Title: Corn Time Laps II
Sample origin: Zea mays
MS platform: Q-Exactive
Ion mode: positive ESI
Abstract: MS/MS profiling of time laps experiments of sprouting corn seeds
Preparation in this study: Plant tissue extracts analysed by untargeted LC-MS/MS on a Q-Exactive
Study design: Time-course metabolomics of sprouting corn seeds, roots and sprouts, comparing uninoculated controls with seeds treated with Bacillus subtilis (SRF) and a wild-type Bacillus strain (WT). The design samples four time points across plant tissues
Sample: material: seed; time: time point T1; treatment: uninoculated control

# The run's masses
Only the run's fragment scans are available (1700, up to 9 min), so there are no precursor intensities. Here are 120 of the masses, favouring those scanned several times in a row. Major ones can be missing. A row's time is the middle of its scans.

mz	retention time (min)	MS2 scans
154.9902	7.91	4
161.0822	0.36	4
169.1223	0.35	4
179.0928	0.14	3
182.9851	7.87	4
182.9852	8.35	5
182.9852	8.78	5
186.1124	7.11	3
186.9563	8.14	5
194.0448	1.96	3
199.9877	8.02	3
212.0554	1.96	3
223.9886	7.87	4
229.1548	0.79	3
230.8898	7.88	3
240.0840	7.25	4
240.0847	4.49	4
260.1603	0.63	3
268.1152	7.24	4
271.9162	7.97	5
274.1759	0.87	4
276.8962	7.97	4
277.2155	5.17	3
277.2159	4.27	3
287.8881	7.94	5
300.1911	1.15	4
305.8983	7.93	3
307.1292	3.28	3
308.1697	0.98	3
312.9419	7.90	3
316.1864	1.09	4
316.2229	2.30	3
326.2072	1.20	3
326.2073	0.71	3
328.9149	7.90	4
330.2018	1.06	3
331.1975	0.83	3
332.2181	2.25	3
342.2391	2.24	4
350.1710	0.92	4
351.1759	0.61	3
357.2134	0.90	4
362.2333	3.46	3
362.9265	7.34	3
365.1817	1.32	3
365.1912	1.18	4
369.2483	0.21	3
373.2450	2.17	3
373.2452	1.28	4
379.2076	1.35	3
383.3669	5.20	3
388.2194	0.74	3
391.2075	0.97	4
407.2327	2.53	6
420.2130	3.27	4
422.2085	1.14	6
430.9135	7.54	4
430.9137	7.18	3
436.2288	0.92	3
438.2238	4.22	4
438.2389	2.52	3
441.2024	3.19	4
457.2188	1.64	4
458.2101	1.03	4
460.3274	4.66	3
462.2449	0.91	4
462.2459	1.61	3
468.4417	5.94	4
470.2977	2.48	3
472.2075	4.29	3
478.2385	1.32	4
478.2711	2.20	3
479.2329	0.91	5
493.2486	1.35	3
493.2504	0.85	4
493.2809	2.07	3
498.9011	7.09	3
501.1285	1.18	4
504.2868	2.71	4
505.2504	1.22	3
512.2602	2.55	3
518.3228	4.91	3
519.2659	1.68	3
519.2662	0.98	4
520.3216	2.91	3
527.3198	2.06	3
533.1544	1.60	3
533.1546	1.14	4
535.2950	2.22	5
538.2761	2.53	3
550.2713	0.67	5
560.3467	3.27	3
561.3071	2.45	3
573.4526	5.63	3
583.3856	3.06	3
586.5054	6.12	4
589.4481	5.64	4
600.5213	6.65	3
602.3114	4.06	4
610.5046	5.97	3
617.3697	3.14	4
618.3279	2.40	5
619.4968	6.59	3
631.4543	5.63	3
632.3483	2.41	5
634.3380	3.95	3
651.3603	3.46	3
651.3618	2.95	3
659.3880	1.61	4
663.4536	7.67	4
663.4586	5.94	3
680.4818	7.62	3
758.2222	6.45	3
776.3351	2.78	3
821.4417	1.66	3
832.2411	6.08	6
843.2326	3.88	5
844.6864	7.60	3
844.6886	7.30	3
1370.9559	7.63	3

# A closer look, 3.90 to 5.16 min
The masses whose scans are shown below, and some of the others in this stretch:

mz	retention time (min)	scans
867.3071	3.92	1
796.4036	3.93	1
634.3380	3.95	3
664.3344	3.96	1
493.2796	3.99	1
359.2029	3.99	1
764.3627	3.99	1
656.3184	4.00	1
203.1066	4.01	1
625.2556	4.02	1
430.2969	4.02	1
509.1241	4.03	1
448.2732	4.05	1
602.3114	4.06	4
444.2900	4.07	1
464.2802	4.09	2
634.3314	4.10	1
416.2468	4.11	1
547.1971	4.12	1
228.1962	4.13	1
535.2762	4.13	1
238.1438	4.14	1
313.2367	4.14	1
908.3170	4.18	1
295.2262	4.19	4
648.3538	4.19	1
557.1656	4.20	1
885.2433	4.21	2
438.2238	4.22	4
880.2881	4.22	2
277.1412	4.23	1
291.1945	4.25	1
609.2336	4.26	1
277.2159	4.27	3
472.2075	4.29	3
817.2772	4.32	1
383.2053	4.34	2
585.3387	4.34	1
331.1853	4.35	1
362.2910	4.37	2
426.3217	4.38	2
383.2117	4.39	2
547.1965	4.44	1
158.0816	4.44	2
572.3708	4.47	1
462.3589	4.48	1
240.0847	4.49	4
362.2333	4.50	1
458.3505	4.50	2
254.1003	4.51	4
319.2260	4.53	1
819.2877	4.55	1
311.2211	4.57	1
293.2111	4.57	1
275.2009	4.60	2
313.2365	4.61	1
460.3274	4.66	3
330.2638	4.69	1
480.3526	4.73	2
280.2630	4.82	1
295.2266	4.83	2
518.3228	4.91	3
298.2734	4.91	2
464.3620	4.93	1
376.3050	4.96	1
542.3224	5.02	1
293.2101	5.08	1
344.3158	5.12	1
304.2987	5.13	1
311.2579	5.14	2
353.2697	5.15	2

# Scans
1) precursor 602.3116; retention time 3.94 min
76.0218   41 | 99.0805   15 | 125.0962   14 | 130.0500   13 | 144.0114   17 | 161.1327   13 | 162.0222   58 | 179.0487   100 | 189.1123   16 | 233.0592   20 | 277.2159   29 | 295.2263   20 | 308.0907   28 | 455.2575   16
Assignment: Ion C28H48N3O9S+, likely [M+H]+ of C28H47N3O9S; structure open. (p = 0.75). Likely class: Carboxylic acids and derivatives.
Peak assignments:
  76.0218 = C2H6NS+
  99.0805 = C6H11O+
  125.0962 = C8H13O+
  130.0500 = C5H8NO3+
  144.0114 = C5H6NO2S+
  161.1327 = C12H17+
  162.0222 = C5H8NO3S+
  189.1123 = C9H17O4+
  277.2159 = C18H29O2+
  295.2263 = C18H31O3+
  455.2575 = C23H39N2O5S+
Structure candidates for C28H47N3O9S [M+H]+, most likely first:
  CCCCCC(=O)CC(C=CCCCCCCCC(=O)O)SCC(NC(=O)CCC(N)C(=O)O)C(=O)NCC(=O)O (in silico), p=0.06
  CCCCCC=CC(CC(=O)CCCCCCCC(=O)O)SCC(NC(=O)CCC(N)C(=O)O)C(=O)NCC(=O)O (in silico), p=0.06
  none of these, p=0.88

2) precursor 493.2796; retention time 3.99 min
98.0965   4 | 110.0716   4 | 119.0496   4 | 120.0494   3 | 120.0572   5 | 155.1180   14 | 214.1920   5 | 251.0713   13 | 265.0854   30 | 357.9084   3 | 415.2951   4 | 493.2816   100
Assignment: Tentatively O=C1C2c3cc(ccc3OC2c2ccc(O)cc2)C2CC(O)=NCCCN1CCCCNCCCN2 or a related isomer (C28H36N4O4, [M+H]+). (p = 0.51).
Peak assignments:
  98.0965 = C6H12N+
  110.0716 = C5H8N3+
  119.0496 = C8H7O+
  120.0572 = C8H8O+•
  155.1180 = C8H15N2O+
  214.1920 = C11H24N3O+
  251.0713 = C16H11O3+
  265.0854 = C17H13O3+
  493.2816 = C28H37N4O4+ precursor
Structure candidates for C28H36N4O4 [M+H]+, most likely first:
  O=C1C2c3cc(ccc3OC2c2ccc(O)cc2)C2CC(O)=NCCCN1CCCCNCCCN2, p=0.35
  O=C1CC2NCCCNCCCCN(CCCN1)C(=O)C=Cc1ccc(O)c(c1)Oc1ccc2cc1, p=0.12
  O=C1CC2NCCCNCCCCN(CCCN1)C(=O)C1c3c(cccc32)OC1c1ccc(O)cc1, p=0.11
  O=C1CC2NCCCCNCCCN(CCCN1)C(=O)C1c3cc2ccc3OC1c1ccc(O)cc1, p=0.06
  none of these, p=0.36

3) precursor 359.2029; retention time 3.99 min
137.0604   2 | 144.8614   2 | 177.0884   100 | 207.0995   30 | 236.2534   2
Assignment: Tentative composition C14H27N6O5+. A better scan would help confirm this. (p = 0.76).
Peak assignments:
  177.0884 = C7H9N6+
  207.0995 = C10H13N3O2+•

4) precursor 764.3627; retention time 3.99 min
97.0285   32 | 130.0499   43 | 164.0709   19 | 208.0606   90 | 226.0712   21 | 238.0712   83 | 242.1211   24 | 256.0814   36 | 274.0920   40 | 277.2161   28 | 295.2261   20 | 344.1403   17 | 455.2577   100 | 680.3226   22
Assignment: Small ions: 130.0499 C5H8NO3+, 97.0285 C5H5O2+. No formula scored well. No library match.

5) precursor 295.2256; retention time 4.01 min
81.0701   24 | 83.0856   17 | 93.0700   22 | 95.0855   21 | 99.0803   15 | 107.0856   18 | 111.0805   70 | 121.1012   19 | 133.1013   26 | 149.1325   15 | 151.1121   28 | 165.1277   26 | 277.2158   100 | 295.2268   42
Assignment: Composition C18H31O3+; not identified further. (p = 1.00).
Peak assignments:
  81.0701 = C6H9+
  83.0856 = C6H11+
  93.0700 = C7H9+
  95.0855 = C7H11+
  99.0803 = C6H11O+
  107.0856 = C8H11+
  111.0805 = C7H11O+
  121.1012 = C9H13+
  133.1013 = C10H13+
  149.1325 = C11H17+
  151.1121 = C10H15O+
  165.1277 = C11H17O+
  277.2158 = C18H29O2+ (loss of H2O)
  295.2268 = C18H31O3+ precursor

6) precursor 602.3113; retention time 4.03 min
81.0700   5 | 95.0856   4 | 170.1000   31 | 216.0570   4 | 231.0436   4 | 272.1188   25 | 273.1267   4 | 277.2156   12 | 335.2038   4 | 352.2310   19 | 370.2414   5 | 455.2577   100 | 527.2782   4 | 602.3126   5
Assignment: Tentative composition C28H48N3O9S+. (p = 0.80). Likely class: Carboxylic acids and derivatives. A better scan would help confirm this.
Peak assignments:
  81.0700 = C6H9+
  95.0856 = C7H11+
  170.1000 = C9H16NS+
  272.1188 = C18H14N3+
  277.2156 = C18H29O2+
  335.2038 = C20H31O2S+
  352.2310 = C20H34NO2S+
  370.2414 = C20H36NO3S+
  455.2577 = C23H39N2O5S+
  527.2782 = C26H43N2O7S+ (loss of C2H5NO2)
  602.3126 = C28H48N3O9S+ precursor

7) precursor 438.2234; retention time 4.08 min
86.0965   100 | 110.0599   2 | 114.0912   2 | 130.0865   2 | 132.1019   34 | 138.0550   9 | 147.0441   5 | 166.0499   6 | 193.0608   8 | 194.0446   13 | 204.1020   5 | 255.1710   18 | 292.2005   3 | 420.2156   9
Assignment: Tentative formulas, best first: C21H32N3O7+ 0.74. Top candidate: [M+H]+ of C21H31N3O7. Assuming C21H32N3O7+: peaks explained: 255.1710 C13H23N2O3+, 204.1020 C12H14NO2+, 194.0446 C9H8NO4+, 193.0608 C9H9N2O3+, 166.0499 C8H8NO3+, 147.0441 C9H7O2+, 138.0550 C7H8NO2+, 132.1019 C6H14NO2+, 86.0965 C5H12N+. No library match.

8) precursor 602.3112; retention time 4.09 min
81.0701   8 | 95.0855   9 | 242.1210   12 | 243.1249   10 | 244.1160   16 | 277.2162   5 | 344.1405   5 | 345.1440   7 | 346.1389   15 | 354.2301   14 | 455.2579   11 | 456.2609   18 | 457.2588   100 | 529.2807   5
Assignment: Tentative composition C28H48N3O9S+. A better scan would help confirm this. (p = 0.79).
Peak assignments:
  81.0701 = C6H9+
  95.0855 = C7H11+
  242.1210 = C12H20NO2S+
  244.1160 = C15H18NS+
  277.2162 = C18H29O2+
  354.2301 = C16H36NO5S+
  455.2579 = C23H39N2O5S+
  529.2807 = C27H45O8S+ (loss of CH3N3O)

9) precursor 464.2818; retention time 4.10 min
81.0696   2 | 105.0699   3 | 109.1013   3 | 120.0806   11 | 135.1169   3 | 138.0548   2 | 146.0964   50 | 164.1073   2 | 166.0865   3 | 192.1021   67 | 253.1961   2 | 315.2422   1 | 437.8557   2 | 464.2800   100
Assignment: Tentative composition C29H38NO4+. (p = 0.57).
Peak assignments:
  105.0699 = C8H9+
  120.0806 = C8H10N+
  146.0964 = C10H12N+
  166.0865 = C9H12NO2+
  192.1021 = C11H14NO2+
  464.2800 = C29H38NO4+ precursor
Structure candidates for C29H37NO4 [M+H]+, most likely first:
  CC12CCC3c4ccc(OCCNC(Cc5ccccc5)C(=O)O)cc4CCC3C1CCC2O (in silico), p=0.14
  none of these, p=0.86

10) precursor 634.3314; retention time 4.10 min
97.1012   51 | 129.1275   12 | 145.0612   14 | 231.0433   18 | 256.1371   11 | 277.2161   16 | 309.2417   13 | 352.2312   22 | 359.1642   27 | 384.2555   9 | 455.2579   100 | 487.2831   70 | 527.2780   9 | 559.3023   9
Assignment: Small ions: 129.1275 C8H17O+, 97.1012 C7H13+. No formula scored well. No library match.

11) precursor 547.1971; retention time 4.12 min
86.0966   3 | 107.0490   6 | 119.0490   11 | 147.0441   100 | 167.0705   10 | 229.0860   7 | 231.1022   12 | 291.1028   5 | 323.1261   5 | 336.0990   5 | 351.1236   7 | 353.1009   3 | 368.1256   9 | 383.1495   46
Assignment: Ion C31H31O9+, likely [M+H]+ of C31H30O9; structure open. (p = 0.73).
Peak assignments:
  107.0490 = C7H7O+
  119.0490 = C8H7O+
  147.0441 = C9H7O2+
  167.0705 = C9H11O3+
  229.0860 = C14H13O3+
  231.1022 = C14H15O3+
  291.1028 = C19H15O3+
  351.1236 = C21H19O5+
  383.1495 = C22H23O6+

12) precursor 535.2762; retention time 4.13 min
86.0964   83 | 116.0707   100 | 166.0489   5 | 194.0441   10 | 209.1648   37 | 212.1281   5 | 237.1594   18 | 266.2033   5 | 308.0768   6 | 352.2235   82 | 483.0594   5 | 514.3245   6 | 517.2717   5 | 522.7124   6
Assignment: Small ions: 116.0707 C5H10NO2+, 86.0964 C5H12N+. Tentative formulas, best first: C24H44N2O9P+ 0.08. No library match.

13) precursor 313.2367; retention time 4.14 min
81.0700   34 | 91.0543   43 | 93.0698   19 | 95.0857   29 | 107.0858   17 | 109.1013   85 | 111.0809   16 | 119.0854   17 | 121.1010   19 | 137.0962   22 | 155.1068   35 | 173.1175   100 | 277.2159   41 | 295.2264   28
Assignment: Composition C18H33O4+; not identified further. (p = 1.00).
Peak assignments:
  81.0700 = C6H9+
  91.0543 = C7H7+
  93.0698 = C7H9+
  95.0857 = C7H11+
  107.0858 = C8H11+
  109.1013 = C8H13+
  111.0809 = C7H11O+
  119.0854 = C9H11+
  121.1010 = C9H13+
  137.0962 = C9H13O+
  155.1068 = C9H15O2+
  173.1175 = C9H17O3+
  277.2159 = C18H29O2+ (loss of 2 H2O)
  295.2264 = C18H31O3+ (loss of H2O)

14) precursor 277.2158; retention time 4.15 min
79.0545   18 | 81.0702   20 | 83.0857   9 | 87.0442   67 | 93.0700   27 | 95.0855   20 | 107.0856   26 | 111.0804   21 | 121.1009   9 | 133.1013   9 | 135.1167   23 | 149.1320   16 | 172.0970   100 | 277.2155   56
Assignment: Composition C18H29O2+; not identified further. A better scan would help confirm this. (p = 0.97).
Peak assignments:
  79.0545 = C6H7+
  81.0702 = C6H9+
  83.0857 = C6H11+
  87.0442 = C4H7O2+
  93.0700 = C7H9+
  95.0855 = C7H11+
  107.0856 = C8H11+
  111.0804 = C7H11O+
  121.1009 = C9H13+
  133.1013 = C10H13+
  135.1167 = C10H15+
  149.1320 = C11H17+
  277.2155 = C18H29O2+ precursor

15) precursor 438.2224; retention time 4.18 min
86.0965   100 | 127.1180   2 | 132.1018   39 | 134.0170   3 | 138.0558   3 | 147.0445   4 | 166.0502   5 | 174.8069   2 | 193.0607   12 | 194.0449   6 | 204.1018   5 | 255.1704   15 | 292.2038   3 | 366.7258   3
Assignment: Small ions: 86.0965 C5H12N+. Tentative formulas, best first: C21H32N3O7+ 0.14. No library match.

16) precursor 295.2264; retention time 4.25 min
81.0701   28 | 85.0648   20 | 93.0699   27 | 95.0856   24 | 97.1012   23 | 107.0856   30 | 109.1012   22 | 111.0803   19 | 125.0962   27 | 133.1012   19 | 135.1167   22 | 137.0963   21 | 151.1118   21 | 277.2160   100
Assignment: Composition C18H31O3+; not identified further. (p = 1.00).
Peak assignments:
  81.0701 = C6H9+
  85.0648 = C5H9O+
  93.0699 = C7H9+
  95.0856 = C7H11+
  97.1012 = C7H13+
  107.0856 = C8H11+
  109.1012 = C8H13+
  111.0803 = C7H11O+
  125.0962 = C8H13O+
  133.1012 = C10H13+
  135.1167 = C10H15+
  137.0963 = C9H13O+
  151.1118 = C10H15O+
  277.2160 = C18H29O2+ (loss of H2O)

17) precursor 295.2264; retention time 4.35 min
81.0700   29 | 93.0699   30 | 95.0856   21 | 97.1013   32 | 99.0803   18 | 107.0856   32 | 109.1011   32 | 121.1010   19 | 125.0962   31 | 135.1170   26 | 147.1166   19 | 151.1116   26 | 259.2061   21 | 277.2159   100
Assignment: Composition C18H31O3+; not identified further. (p = 0.99).
Peak assignments:
  81.0700 = C6H9+
  93.0699 = C7H9+
  95.0856 = C7H11+
  97.1013 = C7H13+
  99.0803 = C6H11O+
  107.0856 = C8H11+
  109.1011 = C8H13+
  121.1010 = C9H13+
  125.0962 = C8H13O+
  135.1170 = C10H15+
  147.1166 = C11H15+
  151.1116 = C10H15O+
  259.2061 = C18H27O+ (loss of 2 H2O)
  277.2159 = C18H29O2+ (loss of H2O)

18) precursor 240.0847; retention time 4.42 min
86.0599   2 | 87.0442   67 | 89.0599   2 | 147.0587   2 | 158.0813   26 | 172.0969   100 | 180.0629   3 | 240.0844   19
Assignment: Ion C9H15NNaO5+, likely [M+Na]+ of C9H15NO5; structure open. This ion alone may not settle the call. (p = 0.91).
Peak assignments:
  87.0442 = C4H7O2+
  158.0813 = C7H12NO3+ (loss of C2H3NaO2)
  172.0969 = C8H14NO3+ (loss of CHNaO2)
  240.0844 = C9H15NNaO5+ precursor

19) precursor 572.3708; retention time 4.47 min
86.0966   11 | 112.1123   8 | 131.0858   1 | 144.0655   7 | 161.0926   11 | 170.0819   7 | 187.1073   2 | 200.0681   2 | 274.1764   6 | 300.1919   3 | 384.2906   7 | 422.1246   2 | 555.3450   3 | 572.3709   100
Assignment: Mass differences fit NH3 to 555.3450. Small ions: 170.0819 C8H12NO3+, 144.0655 C6H10NO3+, 131.0858 C10H11+, 112.1123 C7H14N+, 86.0966 C5H12N+. Tentative formulas, best first: C32H50N3O6+ 0.41. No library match.

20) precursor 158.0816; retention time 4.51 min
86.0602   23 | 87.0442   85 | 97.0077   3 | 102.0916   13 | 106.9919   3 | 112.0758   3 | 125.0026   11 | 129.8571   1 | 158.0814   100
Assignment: Composition C7H12NO3+; not identified further. (p = 0.98).
Peak assignments:
  86.0602 = C4H8NO+ (loss of C3H4O2)
  87.0442 = C4H7O2+ (loss of C3H5NO)
  102.0916 = C5H12NO+ (loss of C2O2)
  158.0814 = C7H12NO3+ precursor

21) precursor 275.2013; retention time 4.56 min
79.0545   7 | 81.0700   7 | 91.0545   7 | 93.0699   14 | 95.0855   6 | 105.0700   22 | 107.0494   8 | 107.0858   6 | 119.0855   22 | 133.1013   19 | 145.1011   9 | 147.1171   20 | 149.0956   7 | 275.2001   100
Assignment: Composition C18H27O2+; not identified further. (p = 1.00). Likely class: Fatty Acyls.
Peak assignments:
  79.0545 = C6H7+
  81.0700 = C6H9+
  91.0545 = C7H7+
  93.0699 = C7H9+
  95.0855 = C7H11+
  105.0700 = C8H9+
  107.0494 = C7H7O+
  107.0858 = C8H11+
  119.0855 = C9H11+
  133.1013 = C10H13+
  145.1011 = C11H13+
  147.1171 = C11H15+
  149.0956 = C10H13O+
  275.2001 = C18H27O2+ precursor

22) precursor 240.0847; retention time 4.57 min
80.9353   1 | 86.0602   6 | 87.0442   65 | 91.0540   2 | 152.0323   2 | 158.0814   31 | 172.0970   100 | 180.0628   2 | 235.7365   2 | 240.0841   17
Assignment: Ion C9H15NNaO5+, likely [M+Na]+ of C9H15NO5; structure open. (p = 0.91). Likely class: Carboxylic acids and derivatives. This ion alone may not settle the call.
Peak assignments:
  86.0602 = C4H8NO+
  87.0442 = C4H7O2+
  158.0814 = C7H12NO3+ (loss of C2H3NaO2)
  172.0970 = C8H14NO3+ (loss of CHNaO2)
  240.0841 = C9H15NNaO5+ precursor

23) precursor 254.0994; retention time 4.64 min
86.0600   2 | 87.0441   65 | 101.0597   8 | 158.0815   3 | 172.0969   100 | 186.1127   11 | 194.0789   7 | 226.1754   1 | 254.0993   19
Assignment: [M+Na]+ of C10H17NO5; best candidate, uncertain: 2-[acetyl(2-acetyloxyethyl)amino]ethyl acetate, CC(=O)OCCN(CCOC(C)=O)C(C)=O. (p = 0.65).
Peak assignments:
  87.0441 = C4H7O2+
  101.0597 = C5H9O2+
  172.0969 = C8H14NO3+ (loss of C2H3NaO2)
  186.1127 = C9H16NO3+ (loss of CHNaO2)
  194.0789 = C8H13NNaO3+ (loss of C2H4O2)
  254.0993 = C10H17NNaO5+ precursor
Structure candidates for C10H17NO5 [M+Na]+, most likely first:
  2-[acetyl(2-acetyloxyethyl)amino]ethyl acetate, CC(=O)OCCN(CCOC(C)=O)C(C)=O, p=0.65
  none of these, p=0.35

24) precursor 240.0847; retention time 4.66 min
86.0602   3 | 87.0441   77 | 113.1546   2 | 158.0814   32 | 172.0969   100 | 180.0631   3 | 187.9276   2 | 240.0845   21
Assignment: Ion C9H15NNaO5+, likely [M+Na]+ of C9H15NO5; structure open. (p = 0.88). Likely class: Carboxylic acids and derivatives. This ion alone may not settle the call.
Peak assignments:
  87.0441 = C4H7O2+
  158.0814 = C7H12NO3+ (loss of C2H3NaO2)
  172.0969 = C8H14NO3+ (loss of CHNaO2)
  240.0845 = C9H15NNaO5+ precursor

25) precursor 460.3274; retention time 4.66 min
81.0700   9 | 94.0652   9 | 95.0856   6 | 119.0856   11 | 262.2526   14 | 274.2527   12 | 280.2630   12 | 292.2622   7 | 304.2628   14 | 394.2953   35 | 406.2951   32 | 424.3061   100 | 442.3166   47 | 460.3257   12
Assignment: Ion C24H46NO7+, likely [M+H]+ of C24H45NO7; structure open. (p = 0.70).
Peak assignments:
  81.0700 = C6H9+
  94.0652 = C6H8N+
  95.0856 = C7H11+
  119.0856 = C9H11+
  262.2526 = C18H32N+
  280.2630 = C18H34NO+
  292.2622 = C19H34NO+
  394.2953 = C23H40NO4+
  406.2951 = C24H40NO4+ (loss of 3 H2O)
  424.3061 = C24H42NO5+ (loss of 2 H2O)
  442.3166 = C24H44NO6+ (loss of H2O)
  460.3257 = C24H46NO7+ precursor

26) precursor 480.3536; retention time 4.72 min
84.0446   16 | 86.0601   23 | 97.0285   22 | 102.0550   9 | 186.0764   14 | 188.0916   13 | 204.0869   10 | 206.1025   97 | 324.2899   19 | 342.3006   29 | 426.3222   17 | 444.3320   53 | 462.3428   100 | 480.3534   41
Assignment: Ion C24H50NO8+, likely [M+H]+ of C24H49NO8; structure open. (p = 0.98).
Peak assignments:
  84.0446 = C4H6NO+
  86.0601 = C4H8NO+
  97.0285 = C5H5O2+
  102.0550 = C4H8NO2+
  186.0764 = C8H12NO4+
  188.0916 = C8H14NO4+
  204.0869 = C8H14NO5+
  206.1025 = C8H16NO5+
  342.3006 = C20H40NO3+
  426.3222 = C24H44NO5+ (loss of 3 H2O)
  444.3320 = C24H46NO6+ (loss of 2 H2O)
  462.3428 = C24H48NO7+ (loss of H2O)
  480.3534 = C24H50NO8+ precursor

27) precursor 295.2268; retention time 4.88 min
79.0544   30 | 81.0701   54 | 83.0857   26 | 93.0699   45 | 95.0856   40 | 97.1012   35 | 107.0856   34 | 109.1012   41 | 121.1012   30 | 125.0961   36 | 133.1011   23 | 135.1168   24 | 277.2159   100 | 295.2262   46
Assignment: Composition C18H31O3+; not identified further. (p = 1.00).
Peak assignments:
  79.0544 = C6H7+
  81.0701 = C6H9+
  83.0857 = C6H11+
  93.0699 = C7H9+
  95.0856 = C7H11+
  97.1012 = C7H13+
  107.0856 = C8H11+
  109.1012 = C8H13+
  121.1012 = C9H13+
  125.0961 = C8H13O+
  133.1011 = C10H13+
  135.1168 = C10H15+
  277.2159 = C18H29O2+ (loss of H2O)
  295.2262 = C18H31O3+ precursor

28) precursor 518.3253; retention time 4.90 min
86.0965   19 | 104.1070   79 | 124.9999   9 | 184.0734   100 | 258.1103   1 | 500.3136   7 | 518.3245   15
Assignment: Lipid: LPC 18:3 (C26H48NO7P, [M+H]+). The chain is known only by its carbons and double bonds.
Peak assignments:
  86.0965 = C5H12N+
  104.1070 = C5H14NO+
  124.9999 = C2H6O4P+
  184.0734 = C5H15NO4P+
  500.3136 = C26H47NO6P+ (loss of H2O)
  518.3245 = C26H49NO7P+ precursor

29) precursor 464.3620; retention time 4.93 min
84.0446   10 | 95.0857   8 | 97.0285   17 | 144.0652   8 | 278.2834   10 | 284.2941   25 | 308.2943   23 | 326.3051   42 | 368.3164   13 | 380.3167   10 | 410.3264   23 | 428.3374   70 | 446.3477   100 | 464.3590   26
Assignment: Small ions: 144.0652 C6H10NO3+, 97.0285 C5H5O2+, 95.0857 C7H11+, 84.0446 C4H6NO+. No formula scored well. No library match.

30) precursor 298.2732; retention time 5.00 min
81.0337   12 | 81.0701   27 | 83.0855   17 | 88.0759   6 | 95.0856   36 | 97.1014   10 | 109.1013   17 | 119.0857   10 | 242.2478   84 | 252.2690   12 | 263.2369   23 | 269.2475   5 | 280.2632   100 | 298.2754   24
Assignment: Composition C18H36NO2+; not identified further. (p = 1.00).
Peak assignments:
  81.0337 = C5H5O+
  81.0701 = C6H9+
  83.0855 = C6H11+
  88.0759 = C4H10NO+
  95.0856 = C7H11+
  97.1014 = C7H13+
  109.1013 = C8H13+
  119.0857 = C9H11+
  242.2478 = C15H32NO+ (loss of C3H4O)
  252.2690 = C17H34N+ (loss of CH2O2)
  263.2369 = C18H31O+ (loss of H2O + NH3)
  269.2475 = C17H33O2+ (loss of CH3N)
  280.2632 = C18H34NO+ (loss of H2O)
  298.2754 = C18H36NO2+ precursor

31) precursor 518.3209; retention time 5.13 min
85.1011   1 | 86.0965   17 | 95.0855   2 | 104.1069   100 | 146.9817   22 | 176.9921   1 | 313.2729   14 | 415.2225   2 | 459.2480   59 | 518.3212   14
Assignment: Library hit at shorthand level: LPC 16:0 | C24H50NO7P | [M+Na]+.
Peak assignments:
  85.1011 = C6H13+
  86.0965 = C5H12N+
  95.0855 = C7H11+
  104.1069 = C5H14NO+
  146.9817 = C2H5NaO4P+
  176.9921 = C3H7NaO5P+
  313.2729 = C19H37O3+
  415.2225 = C19H37NaO6P+
  459.2480 = C21H41NaO7P+ (loss of C3H9N)
  518.3212 = C24H50NNaO7P+ precursor

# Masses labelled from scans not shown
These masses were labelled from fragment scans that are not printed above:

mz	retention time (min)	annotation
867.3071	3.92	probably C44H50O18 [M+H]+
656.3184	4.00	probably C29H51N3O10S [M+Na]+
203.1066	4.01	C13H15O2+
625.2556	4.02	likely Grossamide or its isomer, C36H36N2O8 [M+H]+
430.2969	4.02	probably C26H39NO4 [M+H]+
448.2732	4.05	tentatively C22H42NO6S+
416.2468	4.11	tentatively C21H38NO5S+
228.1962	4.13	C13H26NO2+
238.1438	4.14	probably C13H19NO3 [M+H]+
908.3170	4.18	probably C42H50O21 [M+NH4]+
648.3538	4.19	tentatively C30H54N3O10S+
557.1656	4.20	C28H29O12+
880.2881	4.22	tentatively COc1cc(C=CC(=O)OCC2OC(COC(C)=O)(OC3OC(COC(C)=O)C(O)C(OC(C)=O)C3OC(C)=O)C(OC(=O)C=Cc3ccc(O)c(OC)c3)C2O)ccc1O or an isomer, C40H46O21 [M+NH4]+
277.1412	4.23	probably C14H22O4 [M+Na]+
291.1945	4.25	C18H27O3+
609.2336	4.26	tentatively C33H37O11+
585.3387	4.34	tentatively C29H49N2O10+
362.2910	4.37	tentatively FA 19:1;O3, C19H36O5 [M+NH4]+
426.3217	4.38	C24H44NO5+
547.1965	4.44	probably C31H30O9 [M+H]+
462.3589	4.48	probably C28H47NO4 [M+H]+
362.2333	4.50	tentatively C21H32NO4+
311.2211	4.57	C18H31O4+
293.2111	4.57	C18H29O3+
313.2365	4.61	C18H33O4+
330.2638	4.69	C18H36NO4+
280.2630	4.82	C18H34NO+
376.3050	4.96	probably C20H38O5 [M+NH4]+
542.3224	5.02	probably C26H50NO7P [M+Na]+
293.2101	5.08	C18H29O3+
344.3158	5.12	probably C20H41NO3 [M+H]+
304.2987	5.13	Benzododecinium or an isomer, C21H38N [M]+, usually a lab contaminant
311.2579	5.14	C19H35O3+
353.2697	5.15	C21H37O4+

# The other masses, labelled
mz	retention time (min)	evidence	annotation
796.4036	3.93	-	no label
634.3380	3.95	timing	probably [M+H]+ of the molecule that gives 656.3184 (C29H51N3O10S)
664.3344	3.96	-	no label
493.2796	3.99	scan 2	tentatively O=C1C2c3cc(ccc3OC2c2ccc(O)cc2)C2CC(O)=NCCCN1CCCCNCCCN2 or an isomer, C28H36N4O4 [M+H]+
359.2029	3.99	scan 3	tentatively C14H27N6O5+
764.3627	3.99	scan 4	no label
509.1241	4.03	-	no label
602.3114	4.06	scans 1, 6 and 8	probably C28H47N3O9S [M+H]+
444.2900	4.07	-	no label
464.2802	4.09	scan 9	tentatively C29H38NO4+
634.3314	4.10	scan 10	no label
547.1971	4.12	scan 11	probably C31H30O9 [M+H]+
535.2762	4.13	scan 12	no label
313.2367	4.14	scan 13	C18H33O4+
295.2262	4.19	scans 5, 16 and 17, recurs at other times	C18H31O3+ (perhaps background, or a peak's tail)
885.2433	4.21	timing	probably [M+Na]+ of the molecule that gives 880.2881 (C40H46O21)
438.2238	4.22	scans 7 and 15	no label
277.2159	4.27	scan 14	probably C18H29O2+
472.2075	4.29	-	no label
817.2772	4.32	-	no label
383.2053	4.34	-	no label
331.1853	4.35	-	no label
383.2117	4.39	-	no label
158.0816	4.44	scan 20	C7H12NO3+
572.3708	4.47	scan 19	no label
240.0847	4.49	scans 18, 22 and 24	probably C9H15NO5 [M+Na]+
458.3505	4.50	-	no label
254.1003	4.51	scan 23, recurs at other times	tentatively 2-[acetyl(2-acetyloxyethyl)amino]ethyl acetate, C10H17NO5 [M+Na]+, usually a lab contaminant (perhaps background, or a peak's tail)
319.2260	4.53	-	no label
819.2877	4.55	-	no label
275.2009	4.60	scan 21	C18H27O2+
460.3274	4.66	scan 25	probably C24H45NO7 [M+H]+
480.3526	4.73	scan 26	probably C24H49NO8 [M+H]+
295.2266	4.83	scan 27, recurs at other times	C18H31O3+ (perhaps background, or a peak's tail)
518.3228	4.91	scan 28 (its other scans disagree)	LPC 18:3, C26H48NO7P [M+H]+
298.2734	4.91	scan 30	C18H36NO2+
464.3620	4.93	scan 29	no label

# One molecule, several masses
- At 4.00 min, 2 masses probably come from one molecule, C29H51N3O10S: 656.3184 [M+Na]+ and 634.3380 [M+H]+.
- At 4.22 min, 2 masses probably come from one molecule, tentatively COc1cc(C=CC(=O)OCC2OC(COC(C)=O)(OC3OC(COC(C)=O)C(O)C(OC(C)=O)C3OC(C)=O)C(OC(=O)C=Cc3ccc(O)c(OC)c3)C2O)ccc1O or an isomer (C40H46O21): 880.2881 [M+NH4]+ and 885.2433 [M+Na]+.